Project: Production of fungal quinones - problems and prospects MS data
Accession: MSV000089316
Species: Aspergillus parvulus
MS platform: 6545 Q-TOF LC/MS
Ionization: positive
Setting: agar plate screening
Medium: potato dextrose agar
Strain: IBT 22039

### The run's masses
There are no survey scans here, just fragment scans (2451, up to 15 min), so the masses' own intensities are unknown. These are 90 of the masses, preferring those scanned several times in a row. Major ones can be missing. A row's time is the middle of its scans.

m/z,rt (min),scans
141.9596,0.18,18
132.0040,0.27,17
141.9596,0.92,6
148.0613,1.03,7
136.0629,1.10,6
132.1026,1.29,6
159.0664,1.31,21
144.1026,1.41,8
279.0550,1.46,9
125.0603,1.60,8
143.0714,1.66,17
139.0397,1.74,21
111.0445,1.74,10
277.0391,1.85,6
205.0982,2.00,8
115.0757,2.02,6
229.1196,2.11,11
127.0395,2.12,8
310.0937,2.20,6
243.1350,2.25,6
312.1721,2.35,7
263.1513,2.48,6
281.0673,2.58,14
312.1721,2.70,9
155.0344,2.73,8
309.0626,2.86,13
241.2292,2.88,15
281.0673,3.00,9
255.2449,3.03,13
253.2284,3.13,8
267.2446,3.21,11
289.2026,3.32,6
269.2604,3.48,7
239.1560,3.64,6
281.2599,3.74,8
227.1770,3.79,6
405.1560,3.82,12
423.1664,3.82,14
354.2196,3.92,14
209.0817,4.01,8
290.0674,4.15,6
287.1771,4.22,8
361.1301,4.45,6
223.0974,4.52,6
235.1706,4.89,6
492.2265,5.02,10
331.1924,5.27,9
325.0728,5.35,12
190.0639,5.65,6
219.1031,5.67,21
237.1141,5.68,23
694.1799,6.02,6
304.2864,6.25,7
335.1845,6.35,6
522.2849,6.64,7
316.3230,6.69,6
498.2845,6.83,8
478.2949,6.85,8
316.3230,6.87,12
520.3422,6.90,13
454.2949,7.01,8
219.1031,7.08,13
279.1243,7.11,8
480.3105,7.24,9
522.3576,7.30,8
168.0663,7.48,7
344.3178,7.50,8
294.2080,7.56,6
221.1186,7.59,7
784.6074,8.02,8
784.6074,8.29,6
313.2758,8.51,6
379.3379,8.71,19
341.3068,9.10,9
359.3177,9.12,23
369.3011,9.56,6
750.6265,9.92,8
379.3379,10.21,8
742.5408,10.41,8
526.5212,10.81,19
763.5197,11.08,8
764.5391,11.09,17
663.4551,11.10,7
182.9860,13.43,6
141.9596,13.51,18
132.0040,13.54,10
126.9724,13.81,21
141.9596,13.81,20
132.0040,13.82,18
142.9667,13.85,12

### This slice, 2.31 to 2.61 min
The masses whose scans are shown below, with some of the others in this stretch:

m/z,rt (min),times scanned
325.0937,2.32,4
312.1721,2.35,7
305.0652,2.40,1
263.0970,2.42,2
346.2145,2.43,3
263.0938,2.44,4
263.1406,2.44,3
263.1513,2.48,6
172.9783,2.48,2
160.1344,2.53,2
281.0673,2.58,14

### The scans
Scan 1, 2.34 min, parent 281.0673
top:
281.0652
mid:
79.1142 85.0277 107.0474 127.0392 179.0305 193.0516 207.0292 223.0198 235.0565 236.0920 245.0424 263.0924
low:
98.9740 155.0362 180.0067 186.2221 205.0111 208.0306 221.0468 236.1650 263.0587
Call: Losses from the precursor: 2 H2O to 245.0424. Ion formula C13H13O7+; adduct and structure open. A better scan would help confirm this.

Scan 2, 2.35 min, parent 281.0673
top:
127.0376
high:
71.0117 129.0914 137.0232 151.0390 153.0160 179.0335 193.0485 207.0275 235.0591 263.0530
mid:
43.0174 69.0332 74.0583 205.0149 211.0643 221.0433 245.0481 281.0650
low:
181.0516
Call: Losses from the precursor: H2O to 263.0530, CH2O2 to 235.0591. Ion formula probably C13H13O7+. Confidence 0.85.

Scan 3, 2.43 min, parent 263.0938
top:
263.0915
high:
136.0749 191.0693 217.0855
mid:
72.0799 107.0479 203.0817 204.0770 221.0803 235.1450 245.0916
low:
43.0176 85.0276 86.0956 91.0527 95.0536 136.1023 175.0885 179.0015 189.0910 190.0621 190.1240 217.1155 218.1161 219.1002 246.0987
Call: Losses from the precursor: CH2O2 to 217.0855. By mass alone: 85.0276 C4H5O2+, 72.0799 C4H10N+, 43.0176 C2H3O+. Formula: undetermined. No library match.

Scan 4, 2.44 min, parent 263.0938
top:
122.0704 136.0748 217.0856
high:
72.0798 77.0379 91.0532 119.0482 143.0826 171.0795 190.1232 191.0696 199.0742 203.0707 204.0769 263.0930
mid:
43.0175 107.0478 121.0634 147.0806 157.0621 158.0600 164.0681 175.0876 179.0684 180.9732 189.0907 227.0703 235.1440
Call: Losses from the precursor: CH2O2 to 217.0856, C2H4O2 to 203.0707, CH2O2 + H2O to 199.0742, C2H2O3 to 189.0907. Ion formula probably C14H15O5+. This spectrum alone may not be enough to confirm it. Confidence 0.69.

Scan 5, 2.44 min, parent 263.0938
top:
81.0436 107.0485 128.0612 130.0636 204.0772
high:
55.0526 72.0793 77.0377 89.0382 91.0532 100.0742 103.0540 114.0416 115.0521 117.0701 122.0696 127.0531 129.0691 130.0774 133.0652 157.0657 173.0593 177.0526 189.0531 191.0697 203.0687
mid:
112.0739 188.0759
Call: Losses from the precursor: C2H4O2 to 203.0687. Ion formula probably C14H15O5+. Confidence 0.57.

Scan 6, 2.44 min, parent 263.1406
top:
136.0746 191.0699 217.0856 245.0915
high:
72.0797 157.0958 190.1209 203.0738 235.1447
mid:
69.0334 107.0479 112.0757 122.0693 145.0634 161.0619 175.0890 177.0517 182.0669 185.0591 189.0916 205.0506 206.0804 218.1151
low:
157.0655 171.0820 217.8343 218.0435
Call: By mass alone: 112.0757 C6H10NO+, 72.0797 C4H10N+. Candidate ion formulas, none certain: C14H19N2O3+, score 0.58. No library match.

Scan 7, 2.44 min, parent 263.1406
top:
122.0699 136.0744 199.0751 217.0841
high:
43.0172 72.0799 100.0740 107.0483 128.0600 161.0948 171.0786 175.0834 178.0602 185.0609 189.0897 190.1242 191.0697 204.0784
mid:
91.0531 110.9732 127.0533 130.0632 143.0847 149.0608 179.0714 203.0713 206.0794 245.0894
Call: By mass alone: 143.0847 C11H11+, 127.0533 C10H7+, 91.0531 C7H7+, 72.0799 C4H10N+, 43.0172 C2H3O+. Formula: undetermined. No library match.

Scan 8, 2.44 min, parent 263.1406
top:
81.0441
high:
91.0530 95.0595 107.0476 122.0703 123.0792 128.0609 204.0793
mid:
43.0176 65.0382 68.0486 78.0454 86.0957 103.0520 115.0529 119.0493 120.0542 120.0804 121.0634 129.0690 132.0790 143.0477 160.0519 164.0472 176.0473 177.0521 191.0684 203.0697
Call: Likely formula C14H18N2O3 ([M+H]+, ion C14H19N2O3+). A better scan would help confirm this. Confidence 0.76.

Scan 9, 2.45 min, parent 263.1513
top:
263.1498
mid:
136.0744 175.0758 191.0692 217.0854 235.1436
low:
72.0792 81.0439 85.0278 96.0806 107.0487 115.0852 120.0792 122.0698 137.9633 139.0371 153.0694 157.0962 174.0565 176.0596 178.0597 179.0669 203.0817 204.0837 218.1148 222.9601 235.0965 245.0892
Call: By mass alone: 120.0792 C8H10N+, 115.0852 C5H11N2O+, 85.0278 C4H5O2+, 81.0439 C4H5N2+, 72.0792 C4H10N+. Formula: undetermined. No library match.

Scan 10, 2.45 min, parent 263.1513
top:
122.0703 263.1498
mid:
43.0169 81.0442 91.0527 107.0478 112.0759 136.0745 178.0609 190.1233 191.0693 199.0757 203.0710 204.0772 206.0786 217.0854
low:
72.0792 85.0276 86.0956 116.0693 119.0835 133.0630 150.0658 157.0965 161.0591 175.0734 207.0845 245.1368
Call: By mass alone: 85.0276 C4H5O2+, 81.0442 C4H5N2+, 43.0169 C2H3O+. Candidate ion formulas, none certain: C13H19N4O2+, score 0.21. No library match.

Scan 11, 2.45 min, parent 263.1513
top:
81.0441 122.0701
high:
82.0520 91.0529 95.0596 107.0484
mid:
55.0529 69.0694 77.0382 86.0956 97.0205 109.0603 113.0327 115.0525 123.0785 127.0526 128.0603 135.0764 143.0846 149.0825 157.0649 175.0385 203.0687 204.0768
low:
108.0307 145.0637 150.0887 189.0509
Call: By mass alone: 115.0525 C9H7+, 95.0596 C5H7N2+, 91.0529 C7H7+, 81.0441 C4H5N2+, 77.0382 C6H5+. Candidate ion formulas, none certain: C13H19N4O2+, score 0.17. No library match.

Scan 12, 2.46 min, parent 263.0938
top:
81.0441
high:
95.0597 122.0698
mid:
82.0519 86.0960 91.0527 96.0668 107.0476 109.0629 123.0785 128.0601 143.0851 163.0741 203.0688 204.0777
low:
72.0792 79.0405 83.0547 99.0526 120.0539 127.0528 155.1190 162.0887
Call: By mass alone: 143.0851 C11H11+, 122.0698 C6H8N3+, 95.0597 C5H7N2+, 81.0441 C4H5N2+. Formula: undetermined. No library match.

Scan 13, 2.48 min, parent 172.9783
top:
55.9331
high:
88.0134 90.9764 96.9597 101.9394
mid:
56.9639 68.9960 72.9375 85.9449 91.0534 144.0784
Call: Reads as inorganic or metal-containing ion. Confidence 0.80.

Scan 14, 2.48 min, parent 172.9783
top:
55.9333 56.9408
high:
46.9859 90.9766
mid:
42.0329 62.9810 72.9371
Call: Reads as inorganic or metal-containing ion. Confidence 0.80.

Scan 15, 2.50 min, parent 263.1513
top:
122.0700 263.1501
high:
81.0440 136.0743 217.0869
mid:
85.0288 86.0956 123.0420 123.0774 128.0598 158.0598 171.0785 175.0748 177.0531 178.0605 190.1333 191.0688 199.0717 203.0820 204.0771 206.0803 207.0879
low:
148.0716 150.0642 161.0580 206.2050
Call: By mass alone: 86.0956 C5H12N+, 85.0288 C4H5O2+, 81.0440 C4H5N2+. Candidate ion formulas, none certain: C13H19N4O2+, score 0.10. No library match.

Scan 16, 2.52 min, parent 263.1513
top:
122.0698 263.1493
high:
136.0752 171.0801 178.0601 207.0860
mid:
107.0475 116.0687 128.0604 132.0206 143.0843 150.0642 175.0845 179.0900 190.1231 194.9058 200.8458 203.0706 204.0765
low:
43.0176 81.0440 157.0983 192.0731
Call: Losses from the precursor: C4H8 to 207.0860. By mass alone: 143.0843 C11H11+, 136.0752 C8H10NO+. Candidate ion formulas, none certain: C13H19N4O2+, score 0.27. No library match.

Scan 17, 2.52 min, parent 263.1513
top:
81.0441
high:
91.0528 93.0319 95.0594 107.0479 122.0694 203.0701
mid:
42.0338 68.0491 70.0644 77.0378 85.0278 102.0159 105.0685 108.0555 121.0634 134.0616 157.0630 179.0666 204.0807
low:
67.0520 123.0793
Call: By mass alone: 105.0685 C8H9+, 95.0594 C5H7N2+, 91.0528 C7H7+, 81.0441 C4H5N2+, 68.0491 C4H6N+. Candidate ion formulas, none certain: C13H19N4O2+, score 0.23. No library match.

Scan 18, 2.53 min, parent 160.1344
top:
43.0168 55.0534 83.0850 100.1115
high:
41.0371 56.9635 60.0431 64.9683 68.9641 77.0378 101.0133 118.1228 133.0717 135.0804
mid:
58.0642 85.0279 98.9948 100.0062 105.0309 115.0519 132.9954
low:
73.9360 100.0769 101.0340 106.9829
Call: Ion formula C8H18NO2+; adduct and structure open. Confidence 0.98.

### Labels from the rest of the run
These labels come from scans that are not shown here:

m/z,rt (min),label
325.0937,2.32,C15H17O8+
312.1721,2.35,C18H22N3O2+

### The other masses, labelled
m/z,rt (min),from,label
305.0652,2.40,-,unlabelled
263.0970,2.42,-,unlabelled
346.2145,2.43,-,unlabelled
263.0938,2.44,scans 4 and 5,tentatively C14H15O5+
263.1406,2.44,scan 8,probably C14H18N2O3 [M+H]+
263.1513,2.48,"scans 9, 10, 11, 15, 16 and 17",unlabelled
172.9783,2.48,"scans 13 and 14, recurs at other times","probably an inorganic or metal-containing ion (perhaps background, or a peak's tail)"
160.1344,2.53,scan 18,C8H18NO2+
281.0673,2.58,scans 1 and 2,probably C13H13O7+